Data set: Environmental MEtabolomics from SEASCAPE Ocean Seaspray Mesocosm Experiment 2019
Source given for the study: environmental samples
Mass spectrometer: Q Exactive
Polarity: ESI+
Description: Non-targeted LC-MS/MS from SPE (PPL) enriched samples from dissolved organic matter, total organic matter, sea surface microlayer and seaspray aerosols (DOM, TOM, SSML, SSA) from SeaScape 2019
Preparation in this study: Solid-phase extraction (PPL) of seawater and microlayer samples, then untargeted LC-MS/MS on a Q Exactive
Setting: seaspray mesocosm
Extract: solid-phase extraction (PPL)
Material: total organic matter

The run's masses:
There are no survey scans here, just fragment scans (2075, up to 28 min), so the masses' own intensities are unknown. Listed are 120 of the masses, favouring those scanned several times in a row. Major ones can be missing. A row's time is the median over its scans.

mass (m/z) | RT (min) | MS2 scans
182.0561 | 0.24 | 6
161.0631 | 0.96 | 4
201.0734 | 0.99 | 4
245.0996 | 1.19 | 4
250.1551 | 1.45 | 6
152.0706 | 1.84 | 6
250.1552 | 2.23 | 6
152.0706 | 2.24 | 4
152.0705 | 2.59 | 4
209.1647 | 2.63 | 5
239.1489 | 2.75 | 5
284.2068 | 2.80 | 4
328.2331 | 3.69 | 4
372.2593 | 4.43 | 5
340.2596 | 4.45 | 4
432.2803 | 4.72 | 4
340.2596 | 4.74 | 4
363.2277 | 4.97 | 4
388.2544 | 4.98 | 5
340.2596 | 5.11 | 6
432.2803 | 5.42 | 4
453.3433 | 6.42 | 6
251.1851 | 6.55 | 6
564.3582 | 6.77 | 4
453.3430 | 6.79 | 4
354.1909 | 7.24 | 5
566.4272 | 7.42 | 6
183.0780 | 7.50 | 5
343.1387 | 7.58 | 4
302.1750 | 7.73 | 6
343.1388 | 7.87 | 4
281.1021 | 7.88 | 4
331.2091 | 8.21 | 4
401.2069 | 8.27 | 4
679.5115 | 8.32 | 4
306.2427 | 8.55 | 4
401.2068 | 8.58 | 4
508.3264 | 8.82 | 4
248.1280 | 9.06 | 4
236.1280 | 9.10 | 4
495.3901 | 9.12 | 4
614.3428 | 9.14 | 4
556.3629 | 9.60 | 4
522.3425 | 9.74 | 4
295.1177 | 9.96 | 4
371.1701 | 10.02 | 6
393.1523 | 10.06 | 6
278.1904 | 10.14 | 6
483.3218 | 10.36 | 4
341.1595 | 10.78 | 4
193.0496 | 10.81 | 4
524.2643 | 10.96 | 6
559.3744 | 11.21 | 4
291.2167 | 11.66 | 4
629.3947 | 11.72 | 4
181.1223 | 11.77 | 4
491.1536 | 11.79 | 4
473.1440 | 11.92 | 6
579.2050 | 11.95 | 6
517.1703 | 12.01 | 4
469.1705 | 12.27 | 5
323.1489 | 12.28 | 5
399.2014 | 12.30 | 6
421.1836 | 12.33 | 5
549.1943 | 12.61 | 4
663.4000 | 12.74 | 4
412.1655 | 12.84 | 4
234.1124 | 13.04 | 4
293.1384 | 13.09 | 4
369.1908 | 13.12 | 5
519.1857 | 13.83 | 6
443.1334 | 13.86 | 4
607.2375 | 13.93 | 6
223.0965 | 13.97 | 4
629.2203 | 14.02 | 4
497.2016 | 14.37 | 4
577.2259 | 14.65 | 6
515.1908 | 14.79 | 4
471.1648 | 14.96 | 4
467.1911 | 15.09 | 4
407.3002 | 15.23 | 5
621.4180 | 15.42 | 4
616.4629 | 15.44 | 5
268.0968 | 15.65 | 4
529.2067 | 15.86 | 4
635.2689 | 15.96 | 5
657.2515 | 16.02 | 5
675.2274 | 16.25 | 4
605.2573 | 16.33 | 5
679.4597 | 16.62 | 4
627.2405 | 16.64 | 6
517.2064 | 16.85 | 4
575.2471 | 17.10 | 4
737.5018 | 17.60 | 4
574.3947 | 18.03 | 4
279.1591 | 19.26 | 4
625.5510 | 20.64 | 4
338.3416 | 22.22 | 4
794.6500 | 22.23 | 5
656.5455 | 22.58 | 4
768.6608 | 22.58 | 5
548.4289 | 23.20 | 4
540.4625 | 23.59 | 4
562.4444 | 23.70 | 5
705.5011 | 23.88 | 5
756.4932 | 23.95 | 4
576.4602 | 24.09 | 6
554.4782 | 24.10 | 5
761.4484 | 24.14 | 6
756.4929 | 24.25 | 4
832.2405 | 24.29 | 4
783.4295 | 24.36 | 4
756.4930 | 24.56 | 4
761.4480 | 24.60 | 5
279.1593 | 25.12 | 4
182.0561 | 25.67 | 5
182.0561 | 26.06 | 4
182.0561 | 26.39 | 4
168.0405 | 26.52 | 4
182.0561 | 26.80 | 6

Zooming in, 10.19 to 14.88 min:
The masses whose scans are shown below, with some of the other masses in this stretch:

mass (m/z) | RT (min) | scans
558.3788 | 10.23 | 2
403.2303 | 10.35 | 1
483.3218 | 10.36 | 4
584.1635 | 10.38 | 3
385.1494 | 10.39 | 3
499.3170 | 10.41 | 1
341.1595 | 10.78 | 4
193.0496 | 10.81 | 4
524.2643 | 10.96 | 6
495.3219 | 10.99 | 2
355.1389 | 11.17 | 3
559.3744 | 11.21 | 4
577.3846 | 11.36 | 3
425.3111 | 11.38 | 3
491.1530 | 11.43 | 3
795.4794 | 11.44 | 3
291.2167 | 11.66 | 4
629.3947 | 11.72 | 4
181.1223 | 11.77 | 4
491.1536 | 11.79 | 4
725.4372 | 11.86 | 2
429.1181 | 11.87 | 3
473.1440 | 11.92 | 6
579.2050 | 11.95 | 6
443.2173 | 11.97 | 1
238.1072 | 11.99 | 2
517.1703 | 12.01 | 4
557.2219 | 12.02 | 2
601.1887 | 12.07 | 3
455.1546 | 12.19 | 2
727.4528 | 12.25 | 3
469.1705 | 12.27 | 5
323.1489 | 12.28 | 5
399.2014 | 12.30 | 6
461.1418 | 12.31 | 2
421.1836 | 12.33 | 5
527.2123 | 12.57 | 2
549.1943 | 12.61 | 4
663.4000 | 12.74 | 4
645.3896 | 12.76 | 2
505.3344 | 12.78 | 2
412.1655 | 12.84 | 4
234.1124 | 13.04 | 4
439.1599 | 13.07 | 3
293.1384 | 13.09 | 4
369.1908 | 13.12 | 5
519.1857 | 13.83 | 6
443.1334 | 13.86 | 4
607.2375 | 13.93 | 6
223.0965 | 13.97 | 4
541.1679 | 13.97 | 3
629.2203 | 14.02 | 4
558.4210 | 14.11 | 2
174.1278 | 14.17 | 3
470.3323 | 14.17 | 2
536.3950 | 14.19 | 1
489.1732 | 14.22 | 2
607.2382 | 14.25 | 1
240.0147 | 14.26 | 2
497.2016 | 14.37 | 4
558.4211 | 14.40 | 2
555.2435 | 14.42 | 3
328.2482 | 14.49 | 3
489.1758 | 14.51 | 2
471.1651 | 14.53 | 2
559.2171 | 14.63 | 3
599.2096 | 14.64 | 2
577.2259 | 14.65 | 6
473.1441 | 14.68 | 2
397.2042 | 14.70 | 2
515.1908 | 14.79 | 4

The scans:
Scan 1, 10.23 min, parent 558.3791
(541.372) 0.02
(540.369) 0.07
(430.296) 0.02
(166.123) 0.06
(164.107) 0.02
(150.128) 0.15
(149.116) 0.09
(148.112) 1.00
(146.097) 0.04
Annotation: Formula only (level 4): ion C33H52NO6+; adduct uncertain.
Assigned peaks:
540.369 C33H50NO5+
166.123 C10H16NO+
150.128 C10H16N+
148.112 C10H14N+
146.097 C10H12N+

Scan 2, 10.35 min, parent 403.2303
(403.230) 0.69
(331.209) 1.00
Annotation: C18H36NaO8+; most likely C18H36O8 as [M+Na]+. No structure assigned.
Assigned peaks:
403.230 precursor
331.209 C15H32NaO6+
Ranked candidates for C18H36O8 [M+Na]+:
CCC(C)COCCOCCOCCOCCOCCOCCC(=O)O, p=27%
CCCCCOCCOCCOCCOCCOCCOCCC(=O)O, p=22%
CC(O)COC(C)COC(C)COC(C)COC(C)COCCC(=O)O, p=5%
other, p=46%

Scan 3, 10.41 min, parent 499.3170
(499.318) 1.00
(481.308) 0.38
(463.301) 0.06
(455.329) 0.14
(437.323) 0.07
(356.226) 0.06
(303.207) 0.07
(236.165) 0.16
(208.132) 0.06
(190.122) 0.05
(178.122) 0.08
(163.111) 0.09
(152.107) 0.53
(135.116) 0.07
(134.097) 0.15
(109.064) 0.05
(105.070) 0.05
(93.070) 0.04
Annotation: Ion formula probably C29H43N2O5+.
Assigned peaks:
499.318 precursor
303.207 C18H27N2O2+
236.165 C14H22NO2+
208.132 C12H18NO2+
190.122 C12H16NO+
178.122 C11H16NO+
163.111 C11H15O+
152.107 C9H14NO+
135.116 C10H15+
134.097 C9H12N+
109.064 C7H9O+
105.070 C8H9+
93.070 C7H9+

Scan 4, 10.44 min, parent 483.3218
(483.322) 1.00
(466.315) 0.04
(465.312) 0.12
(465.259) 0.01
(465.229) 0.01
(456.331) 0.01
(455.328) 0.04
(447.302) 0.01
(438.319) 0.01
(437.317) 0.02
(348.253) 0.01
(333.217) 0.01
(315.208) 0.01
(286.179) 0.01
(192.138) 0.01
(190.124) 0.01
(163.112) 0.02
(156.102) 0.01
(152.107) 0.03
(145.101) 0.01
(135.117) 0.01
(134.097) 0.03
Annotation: Composition C29H43N2O4+; not identified further.
Assigned peaks:
483.322 precursor
465.312 C29H41N2O3+
455.328 C28H43N2O3+
437.317 C28H41N2O2+
348.253 C21H34NO3+
333.217 C19H29N2O3+
192.138 C12H18NO+
163.112 C11H15O+
156.102 C8H14NO2+
152.107 C9H14NO+
145.101 C11H13+
135.117 C10H15+
134.097 C9H12N+

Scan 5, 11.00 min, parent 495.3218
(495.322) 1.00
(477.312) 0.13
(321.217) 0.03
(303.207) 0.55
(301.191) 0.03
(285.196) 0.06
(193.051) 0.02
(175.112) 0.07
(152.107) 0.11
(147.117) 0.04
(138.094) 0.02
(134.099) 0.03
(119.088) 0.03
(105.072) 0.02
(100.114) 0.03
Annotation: Composition C30H43N2O4+; not identified further.
Assigned peaks:
495.322 precursor
321.217 C18H29N2O3+
303.207 C18H27N2O2+
301.191 C18H25N2O2+
285.196 C18H25N2O+
175.112 C12H15O+
152.107 C9H14NO+
147.117 C11H15+

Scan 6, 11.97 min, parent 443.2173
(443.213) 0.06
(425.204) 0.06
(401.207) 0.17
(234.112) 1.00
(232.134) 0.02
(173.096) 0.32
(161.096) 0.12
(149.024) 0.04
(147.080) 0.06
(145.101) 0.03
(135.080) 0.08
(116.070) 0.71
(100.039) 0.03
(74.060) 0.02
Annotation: Composition C24H31N2O6+; not identified further. Class: Benzene and substituted derivatives.
Assigned peaks:
443.213 precursor
401.207 C22H29N2O5+
234.112 C13H16NO3+
173.096 C12H13O+
161.096 C11H13O+
147.080 C10H11O+
135.080 C9H11O+
116.070 C5H10NO2+

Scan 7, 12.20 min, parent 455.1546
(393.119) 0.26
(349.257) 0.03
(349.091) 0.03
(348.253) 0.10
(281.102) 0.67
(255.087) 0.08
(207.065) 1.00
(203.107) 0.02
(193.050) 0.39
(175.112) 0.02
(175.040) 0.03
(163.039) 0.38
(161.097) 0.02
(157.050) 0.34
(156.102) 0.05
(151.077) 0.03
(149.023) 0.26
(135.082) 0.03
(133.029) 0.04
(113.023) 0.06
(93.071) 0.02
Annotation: C21H27O11+; most likely C21H26O11 as [M+H]+. No structure assigned.
Assigned peaks:
393.119 C19H21O9+
281.102 C14H17O6+
255.087 C12H15O6+
207.065 C11H11O4+
193.050 C10H9O4+
163.039 C9H7O3+
157.050 C7H9O4+
149.023 C8H5O3+
133.029 C8H5O2+
113.023 C5H5O3+

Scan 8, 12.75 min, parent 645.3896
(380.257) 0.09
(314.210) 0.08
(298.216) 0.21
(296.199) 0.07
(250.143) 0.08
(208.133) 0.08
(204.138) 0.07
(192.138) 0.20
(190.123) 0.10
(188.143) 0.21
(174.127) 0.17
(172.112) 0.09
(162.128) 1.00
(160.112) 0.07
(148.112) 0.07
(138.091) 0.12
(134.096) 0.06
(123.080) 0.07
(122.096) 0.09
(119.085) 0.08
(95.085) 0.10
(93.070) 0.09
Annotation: Small ions: 174.127 C12H16N+, 172.112 C12H14N+, 162.128 C11H16N+, 160.112 C11H14N+, 148.112 C10H14N+, 138.091 C8H12NO+, 123.080 C8H11O+, 122.096 C8H12N+, 119.085 C9H11+, 95.085 C7H11+, 93.070 C7H9+. Formula: undetermined. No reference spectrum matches.

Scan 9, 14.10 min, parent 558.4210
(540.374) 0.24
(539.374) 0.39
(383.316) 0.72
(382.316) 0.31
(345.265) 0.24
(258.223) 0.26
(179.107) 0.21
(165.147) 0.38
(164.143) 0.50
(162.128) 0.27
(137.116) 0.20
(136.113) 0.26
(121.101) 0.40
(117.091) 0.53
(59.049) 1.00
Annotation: Composition C27H60NO10+; not identified further. Class: Organooxygen compounds. A better scan would help confirm this.
Assigned peaks:
258.223 C18H28N+
179.107 C11H15O2+
164.143 C11H18N+
162.128 C11H16N+
121.101 C9H13+
117.091 C6H13O2+
59.049 C3H7O+

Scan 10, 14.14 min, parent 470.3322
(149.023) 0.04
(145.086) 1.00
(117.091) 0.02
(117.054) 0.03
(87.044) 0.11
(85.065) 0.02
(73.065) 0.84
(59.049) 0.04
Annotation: C22H48NO9+; most likely C22H44O9 as [M+NH4]+. No structure assigned.
Assigned peaks:
149.023 C8H5O3+
145.086 C7H13O3+
87.044 C4H7O2+
73.065 C4H9O+

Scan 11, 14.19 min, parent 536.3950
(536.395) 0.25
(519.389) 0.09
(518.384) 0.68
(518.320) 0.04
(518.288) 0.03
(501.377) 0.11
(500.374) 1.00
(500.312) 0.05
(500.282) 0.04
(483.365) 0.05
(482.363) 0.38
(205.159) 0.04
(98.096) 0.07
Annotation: Composition C31H54NO6+; not identified further.
Assigned peaks:
536.395 precursor
518.384 C31H52NO5+
500.374 C31H50NO4+
482.363 C31H48NO3+
205.159 C14H21O+
98.096 C6H12N+

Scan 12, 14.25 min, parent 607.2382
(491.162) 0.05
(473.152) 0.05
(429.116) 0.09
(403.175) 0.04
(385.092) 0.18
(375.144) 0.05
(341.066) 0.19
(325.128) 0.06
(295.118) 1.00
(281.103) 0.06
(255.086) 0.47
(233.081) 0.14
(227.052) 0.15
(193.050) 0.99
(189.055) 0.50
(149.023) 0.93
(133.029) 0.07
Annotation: Ion formula probably C30H39O13+. This ion alone may not settle the call.
Assigned peaks:
403.175 C22H27O7+
385.092 C20H17O8+
375.144 C20H23O7+
341.066 C18H13O7+
325.128 C16H21O7+
295.118 C15H19O6+
255.086 C12H15O6+
233.081 C13H13O4+
193.050 C10H9O4+
189.055 C11H9O3+
149.023 C8H5O3+
133.029 C8H5O2+

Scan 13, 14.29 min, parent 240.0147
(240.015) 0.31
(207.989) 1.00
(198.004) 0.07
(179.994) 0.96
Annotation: Likely methyl 2-(1,3-benzothiazol-2-ylsulfanyl)acetate, COC(=O)CSc1nc2ccccc2s1 (C10H9NO2S2, [M+H]+).
Assigned peaks:
240.015 precursor
207.989 C9H6NOS2+
198.004 C8H8NOS2+
179.994 C8H6NS2+ (piece *CSc1nc2ccccc2s1)
Ranked candidates for C10H9NO2S2 [M+H]+:
methyl 2-(1,3-benzothiazol-2-ylsulfanyl)acetate, COC(=O)CSc1nc2ccccc2s1, p=80%
other, p=20%

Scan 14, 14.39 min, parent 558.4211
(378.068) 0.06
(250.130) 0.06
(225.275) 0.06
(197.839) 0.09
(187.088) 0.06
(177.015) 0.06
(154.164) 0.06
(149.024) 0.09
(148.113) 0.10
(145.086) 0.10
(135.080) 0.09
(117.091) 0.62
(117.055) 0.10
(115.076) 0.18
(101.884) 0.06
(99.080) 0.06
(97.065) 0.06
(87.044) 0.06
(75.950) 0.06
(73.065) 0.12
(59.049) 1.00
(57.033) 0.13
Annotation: Likely PPG (9), CC(O)COC(C)COC(C)COC(C)COC(C)COC(C)COC(C)COC(C)COC(C)CO (C27H56O10, [M+NH4]+).
Assigned peaks:
149.024 C8H5O3+
145.086 C7H13O3+
135.080 C9H11O+
117.091 C6H13O2+
117.055 C5H9O3+
115.076 C6H11O2+
99.080 C6H11O+
97.065 C6H9O+
87.044 C4H7O2+
73.065 C4H9O+
59.049 C3H7O+
57.033 C3H5O+
Ranked candidates for C27H56O10 [M+NH4]+:
PPG (9), CC(O)COC(C)COC(C)COC(C)COC(C)COC(C)COC(C)COC(C)COC(C)CO, p=83%
other, p=17%

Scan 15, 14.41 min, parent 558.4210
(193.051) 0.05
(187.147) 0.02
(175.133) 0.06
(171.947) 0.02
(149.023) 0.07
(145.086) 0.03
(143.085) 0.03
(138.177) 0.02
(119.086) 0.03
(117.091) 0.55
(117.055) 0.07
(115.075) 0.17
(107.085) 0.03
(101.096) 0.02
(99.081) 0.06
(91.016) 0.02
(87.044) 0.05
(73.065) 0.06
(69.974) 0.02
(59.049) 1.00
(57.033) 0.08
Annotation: Likely PPG (9), CC(O)COC(C)COC(C)COC(C)COC(C)COC(C)COC(C)COC(C)COC(C)CO (C27H56O10, [M+NH4]+). Class: Organooxygen compounds.
Assigned peaks:
175.133 C9H19O3+
149.023 C8H5O3+
117.091 C6H13O2+
117.055 C5H9O3+
115.075 C6H11O2+
99.081 C6H11O+
87.044 C4H7O2+
73.065 C4H9O+
59.049 C3H7O+
57.033 C3H5O+
Ranked candidates for C27H56O10 [M+NH4]+:
PPG (9), CC(O)COC(C)COC(C)COC(C)COC(C)COC(C)COC(C)COC(C)COC(C)CO, p=85%
other, p=15%

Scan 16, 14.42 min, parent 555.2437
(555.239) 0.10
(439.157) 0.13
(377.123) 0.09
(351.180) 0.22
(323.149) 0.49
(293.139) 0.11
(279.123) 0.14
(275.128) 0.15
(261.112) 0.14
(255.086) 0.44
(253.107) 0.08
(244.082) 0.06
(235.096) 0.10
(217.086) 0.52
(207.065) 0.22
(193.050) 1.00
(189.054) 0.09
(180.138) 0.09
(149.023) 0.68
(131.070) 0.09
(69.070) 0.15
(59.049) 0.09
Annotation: Ion formula probably C27H39O12+.
Assigned peaks:
555.239 precursor
377.123 C19H21O8+
351.180 C19H27O6+
323.149 C17H23O6+
293.139 C16H21O5+
279.123 C15H19O5+
275.128 C16H19O4+
261.112 C15H17O4+
255.086 C12H15O6+
253.107 C13H17O5+
235.096 C13H15O4+
217.086 C13H13O3+
207.065 C11H11O4+
193.050 C10H9O4+
189.054 C11H9O3+
149.023 C8H5O3+
131.070 C6H11O3+
69.070 C5H9+
59.049 C3H7O+

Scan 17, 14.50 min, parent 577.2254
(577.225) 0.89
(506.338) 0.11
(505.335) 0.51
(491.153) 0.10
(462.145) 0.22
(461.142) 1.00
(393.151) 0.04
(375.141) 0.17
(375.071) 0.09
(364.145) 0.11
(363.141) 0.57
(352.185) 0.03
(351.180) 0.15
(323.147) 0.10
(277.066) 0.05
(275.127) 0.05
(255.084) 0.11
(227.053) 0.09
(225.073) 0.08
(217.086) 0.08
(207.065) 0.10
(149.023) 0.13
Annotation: C27H38NaO12+; most likely C27H38O12 as [M+Na]+. No structure assigned.
Assigned peaks:
577.225 precursor
461.142 C21H26NaO10+
393.151 C18H26NaO8+
375.141 C18H24NaO7+
363.141 C17H24NaO7+
351.180 C19H27O6+
323.147 C15H24NaO6+
275.127 C16H19O4+
255.084 C10H16NaO6+
227.053 C8H12NaO6+
225.073 C9H14NaO5+
217.086 C13H13O3+
207.065 C11H11O4+
149.023 C8H5O3+

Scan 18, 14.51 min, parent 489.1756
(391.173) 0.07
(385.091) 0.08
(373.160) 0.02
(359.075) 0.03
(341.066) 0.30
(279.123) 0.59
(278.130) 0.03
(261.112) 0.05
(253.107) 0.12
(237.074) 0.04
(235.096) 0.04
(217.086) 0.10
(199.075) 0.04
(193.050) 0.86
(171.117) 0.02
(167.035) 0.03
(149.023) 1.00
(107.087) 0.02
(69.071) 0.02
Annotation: C25H29O10+; most likely C25H28O10 as [M+H]+. No structure assigned.
Assigned peaks:
385.091 C20H17O8+
341.066 C18H13O7+
279.123 C15H19O5+
261.112 C15H17O4+
253.107 C13H17O5+
235.096 C13H15O4+
217.086 C13H13O3+
193.050 C10H9O4+
149.023 C8H5O3+

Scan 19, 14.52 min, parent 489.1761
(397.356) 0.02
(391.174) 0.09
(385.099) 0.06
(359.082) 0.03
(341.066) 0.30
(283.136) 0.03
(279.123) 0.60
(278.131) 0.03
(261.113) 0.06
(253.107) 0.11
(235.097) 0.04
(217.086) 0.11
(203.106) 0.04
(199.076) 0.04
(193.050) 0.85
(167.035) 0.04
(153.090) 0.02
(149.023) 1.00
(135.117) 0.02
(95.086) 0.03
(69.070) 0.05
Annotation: C25H29O10+; most likely C25H28O10 as [M+H]+. No structure assigned. Class: Benzene and substituted derivatives.
Assigned peaks:
391.174 C21H27O7+
341.066 C18H13O7+
279.123 C15H19O5+
253.107 C13H17O5+
217.086 C13H13O3+
199.076 C13H11O2+
193.050 C10H9O4+
149.023 C8H5O3+
69.070 C5H9+

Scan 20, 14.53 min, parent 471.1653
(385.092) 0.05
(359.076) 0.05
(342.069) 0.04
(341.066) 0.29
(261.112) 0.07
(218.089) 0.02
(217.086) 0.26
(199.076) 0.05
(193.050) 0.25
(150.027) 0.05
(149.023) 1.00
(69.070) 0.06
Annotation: Appears at about the same time as scan 18, and together they fit one molecule, C25H28O10, as [M+H]+ there and [M+H-H2O]+ here. So this ion is probably C25H27O9+.
Assigned peaks:
385.092 C20H17O8+
359.076 C18H15O8+
341.066 C18H13O7+
261.112 C15H17O4+
217.086 C13H13O3+
199.076 C13H11O2+
193.050 C10H9O4+
149.023 C8H5O3+
69.070 C5H9+

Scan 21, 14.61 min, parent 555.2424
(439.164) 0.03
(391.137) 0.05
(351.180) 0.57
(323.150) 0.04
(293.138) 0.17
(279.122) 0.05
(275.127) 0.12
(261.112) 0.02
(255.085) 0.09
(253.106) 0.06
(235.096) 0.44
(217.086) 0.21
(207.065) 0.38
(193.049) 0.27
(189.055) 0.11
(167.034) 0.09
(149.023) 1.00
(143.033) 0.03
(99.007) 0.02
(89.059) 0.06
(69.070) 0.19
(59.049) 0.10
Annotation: Small ions: 89.059 C4H9O2+, 69.070 C5H9+, 59.049 C3H7O+. Formula: undetermined. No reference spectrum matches.

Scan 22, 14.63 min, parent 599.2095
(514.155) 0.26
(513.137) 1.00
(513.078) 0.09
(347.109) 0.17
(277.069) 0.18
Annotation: Elutes with scan 17, and together they fit one molecule, C27H38O12, as [M+Na]+ there and [M+2Na-H]+ here. Going by this scan only: Ion formula probably C29H36NaO12+. A better scan would help confirm this.
Assigned peaks:
513.137 C24H26NaO11+
347.109 C16H20NaO7+
277.069 C12H14NaO6+

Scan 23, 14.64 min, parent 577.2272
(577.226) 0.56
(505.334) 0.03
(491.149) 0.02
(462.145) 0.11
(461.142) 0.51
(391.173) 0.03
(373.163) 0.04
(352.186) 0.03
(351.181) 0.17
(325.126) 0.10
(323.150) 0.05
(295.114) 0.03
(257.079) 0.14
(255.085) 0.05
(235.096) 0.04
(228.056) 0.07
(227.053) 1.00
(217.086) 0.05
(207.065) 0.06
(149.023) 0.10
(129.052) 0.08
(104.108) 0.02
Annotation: C27H38NaO12+; most likely C27H38O12 as [M+Na]+. No structure assigned. A better scan would help confirm this.
Assigned peaks:
577.226 precursor
461.142 C21H26NaO10+
373.163 C19H26NaO6+
351.181 C19H27O6+
325.126 C14H22NaO7+
257.079 C13H14NaO4+
255.085 C10H16NaO6+
235.096 C13H15O4+
227.053 C8H12NaO6+
217.086 C13H13O3+
207.065 C11H11O4+
149.023 C8H5O3+
129.052 C4H10NaO3+

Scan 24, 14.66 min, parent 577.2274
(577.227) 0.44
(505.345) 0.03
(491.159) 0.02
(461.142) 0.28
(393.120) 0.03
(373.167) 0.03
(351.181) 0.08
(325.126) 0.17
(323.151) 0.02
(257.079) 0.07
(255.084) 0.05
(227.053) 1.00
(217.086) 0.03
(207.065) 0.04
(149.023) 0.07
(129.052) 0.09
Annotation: Ion formula probably C27H38NaO12+.
Assigned peaks:
577.227 precursor
461.142 C21H26NaO10+
351.181 C19H27O6+
325.126 C14H22NaO7+
257.079 C13H14NaO4+
255.084 C10H16NaO6+
227.053 C8H12NaO6+
207.065 C11H11O4+
149.023 C8H5O3+
129.052 C4H10NaO3+

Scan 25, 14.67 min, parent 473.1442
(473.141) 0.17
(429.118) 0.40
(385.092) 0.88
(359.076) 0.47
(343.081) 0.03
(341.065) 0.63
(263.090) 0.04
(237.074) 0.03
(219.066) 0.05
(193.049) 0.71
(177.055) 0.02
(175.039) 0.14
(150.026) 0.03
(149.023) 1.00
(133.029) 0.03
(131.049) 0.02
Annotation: [M+H]+ of C24H24O10; a weak lead is O=C1OCCOCCOC(=O)c2cccc(c2)C(=O)OCCOCCOC(=O)c2cccc1c2 or something close to it.
Assigned peaks:
473.141 precursor
429.118 C22H21O9+
385.092 C20H17O8+
359.076 C18H15O8+
341.065 C18H13O7+
219.066 C12H11O4+
193.049 C10H9O4+
175.039 C10H7O3+
149.023 C8H5O3+

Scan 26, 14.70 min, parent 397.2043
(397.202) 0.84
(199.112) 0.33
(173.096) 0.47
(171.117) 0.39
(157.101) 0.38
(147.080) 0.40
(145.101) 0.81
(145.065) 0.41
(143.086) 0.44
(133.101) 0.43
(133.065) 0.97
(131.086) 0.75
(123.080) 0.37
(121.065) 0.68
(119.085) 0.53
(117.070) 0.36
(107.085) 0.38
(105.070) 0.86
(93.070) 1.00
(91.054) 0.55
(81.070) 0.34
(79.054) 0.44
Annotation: Formula candidates: C21H33O5S+ 0.85; C24H30ClN2O+ 0.10. Assuming C21H33O5S+: fragment formulas: 199.112 C14H15O+, 173.096 C12H13O+, 171.117 C13H15+, 157.101 C12H13+, 147.080 C10H11O+, 145.101 C11H13+, 145.065 C10H9O+, 143.086 C11H11+, 133.101 C10H13+, 133.065 C9H9O+, 131.086 C10H11+, 123.080 C8H11O+, 121.065 C8H9O+, 119.085 C9H11+, 117.070 C9H9+, 107.085 C8H11+, 105.070 C8H9+, 93.070 C7H9+, 91.054 C7H7+, 81.070 C6H9+, 79.054 C6H7+. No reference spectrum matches.

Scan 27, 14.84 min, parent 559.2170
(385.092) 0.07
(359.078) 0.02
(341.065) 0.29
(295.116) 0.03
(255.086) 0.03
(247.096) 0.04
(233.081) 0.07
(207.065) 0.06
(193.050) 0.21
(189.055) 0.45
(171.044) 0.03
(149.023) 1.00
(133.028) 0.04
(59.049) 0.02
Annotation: Ion formula probably C29H35O11+.
Assigned peaks:
385.092 C20H17O8+
341.065 C18H13O7+
247.096 C14H15O4+
233.081 C13H13O4+
207.065 C11H11O4+
193.050 C10H9O4+
189.055 C11H9O3+
149.023 C8H5O3+

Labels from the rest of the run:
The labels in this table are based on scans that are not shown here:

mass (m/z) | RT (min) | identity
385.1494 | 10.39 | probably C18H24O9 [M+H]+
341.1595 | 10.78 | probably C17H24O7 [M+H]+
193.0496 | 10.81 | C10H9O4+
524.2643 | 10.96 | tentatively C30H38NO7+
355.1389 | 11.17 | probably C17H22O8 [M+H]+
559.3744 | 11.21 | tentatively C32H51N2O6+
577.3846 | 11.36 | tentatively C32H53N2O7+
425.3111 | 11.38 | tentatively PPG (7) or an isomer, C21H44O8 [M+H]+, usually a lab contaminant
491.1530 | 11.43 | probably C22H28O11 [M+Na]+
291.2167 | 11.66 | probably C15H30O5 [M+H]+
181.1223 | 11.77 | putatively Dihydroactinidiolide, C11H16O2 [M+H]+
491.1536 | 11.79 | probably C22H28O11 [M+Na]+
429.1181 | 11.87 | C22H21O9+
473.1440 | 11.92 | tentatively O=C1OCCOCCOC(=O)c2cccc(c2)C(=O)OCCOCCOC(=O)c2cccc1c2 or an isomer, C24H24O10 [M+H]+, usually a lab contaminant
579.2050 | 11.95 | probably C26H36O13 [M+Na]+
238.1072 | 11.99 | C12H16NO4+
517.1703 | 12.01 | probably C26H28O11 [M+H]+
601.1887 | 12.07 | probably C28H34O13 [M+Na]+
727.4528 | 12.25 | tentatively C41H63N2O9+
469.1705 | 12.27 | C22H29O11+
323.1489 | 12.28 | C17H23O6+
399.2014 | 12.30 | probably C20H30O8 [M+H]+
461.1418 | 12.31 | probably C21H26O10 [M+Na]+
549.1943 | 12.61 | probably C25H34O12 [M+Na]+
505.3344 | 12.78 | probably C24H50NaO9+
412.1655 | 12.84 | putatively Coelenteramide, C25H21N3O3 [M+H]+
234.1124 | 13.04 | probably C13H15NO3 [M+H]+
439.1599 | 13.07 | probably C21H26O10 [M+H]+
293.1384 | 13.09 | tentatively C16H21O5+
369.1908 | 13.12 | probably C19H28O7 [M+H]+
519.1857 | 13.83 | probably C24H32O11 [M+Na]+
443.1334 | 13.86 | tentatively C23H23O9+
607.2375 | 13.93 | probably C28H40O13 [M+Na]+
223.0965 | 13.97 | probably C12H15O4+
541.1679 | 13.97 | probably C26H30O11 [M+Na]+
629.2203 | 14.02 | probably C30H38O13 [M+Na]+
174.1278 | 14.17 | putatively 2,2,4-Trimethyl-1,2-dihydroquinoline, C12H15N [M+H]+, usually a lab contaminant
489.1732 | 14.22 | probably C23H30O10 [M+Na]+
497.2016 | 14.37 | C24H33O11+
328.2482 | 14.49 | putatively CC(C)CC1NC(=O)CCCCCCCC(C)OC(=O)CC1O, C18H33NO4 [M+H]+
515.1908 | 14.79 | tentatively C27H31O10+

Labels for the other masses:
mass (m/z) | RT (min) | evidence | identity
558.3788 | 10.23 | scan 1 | C33H52NO6+
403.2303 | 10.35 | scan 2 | probably C18H36O8 [M+Na]+
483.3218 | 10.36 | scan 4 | C29H43N2O4+
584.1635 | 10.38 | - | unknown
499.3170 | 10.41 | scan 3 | tentatively C29H43N2O5+
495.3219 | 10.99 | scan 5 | C30H43N2O4+
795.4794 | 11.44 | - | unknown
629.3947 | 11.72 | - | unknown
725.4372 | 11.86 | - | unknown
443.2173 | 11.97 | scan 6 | C24H31N2O6+
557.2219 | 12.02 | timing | probably [M+H]+ of the molecule that gives 579.2050 (C26H36O13)
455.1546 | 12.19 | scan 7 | probably C21H26O11 [M+H]+
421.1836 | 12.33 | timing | probably [M+Na]+ of the molecule that gives 399.2014 (C20H30O8)
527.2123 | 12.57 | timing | probably [M+H]+ of the molecule that gives 549.1943 (C25H34O12)
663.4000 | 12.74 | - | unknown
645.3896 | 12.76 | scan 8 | unknown
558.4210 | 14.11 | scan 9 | probably C27H60NO10+
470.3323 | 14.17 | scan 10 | probably C22H44O9 [M+NH4]+
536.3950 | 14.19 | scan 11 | C31H54NO6+
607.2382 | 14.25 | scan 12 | tentatively C30H39O13+
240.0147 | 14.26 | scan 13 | likely methyl 2-(1,3-benzothiazol-2-ylsulfanyl)acetate, C10H9NO2S2 [M+H]+, usually a lab contaminant
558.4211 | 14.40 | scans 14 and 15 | likely PPG (9), C27H56O10 [M+NH4]+, usually a lab contaminant
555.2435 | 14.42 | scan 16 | tentatively C27H39O12+
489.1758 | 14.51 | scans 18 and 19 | probably C25H28O10 [M+H]+
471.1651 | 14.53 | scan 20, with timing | probably [M+H-H2O]+ of the molecule that gives 489.1758 (C25H28O10)
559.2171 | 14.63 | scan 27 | tentatively C29H35O11+
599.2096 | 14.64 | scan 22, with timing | tentatively C29H36NaO12+, though it may just be [M+2Na-H]+ of the molecule that gives 577.2259 (C27H38O12)
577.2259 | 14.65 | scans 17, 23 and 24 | probably C27H38O12 [M+Na]+
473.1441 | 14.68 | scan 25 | tentatively O=C1OCCOCCOC(=O)c2cccc(c2)C(=O)OCCOCCOC(=O)c2cccc1c2 or an isomer, C24H24O10 [M+H]+, usually a lab contaminant
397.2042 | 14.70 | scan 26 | unknown

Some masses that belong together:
- At 11.95 min, 2 masses probably come from one molecule, C26H36O13: 579.2050 [M+Na]+ and 557.2219 [M+H]+.
- At 12.30 min, 2 masses probably come from one molecule, C20H30O8: 399.2014 [M+H]+ and 421.1836 [M+Na]+.
- At 12.61 min, 2 masses probably come from one molecule, C25H34O12: 549.1943 [M+Na]+ and 527.2123 [M+H]+.
- At 14.51 min, 2 masses probably come from one molecule, C25H28O10: 489.1758 [M+H]+ and 471.1651 [M+H-H2O]+.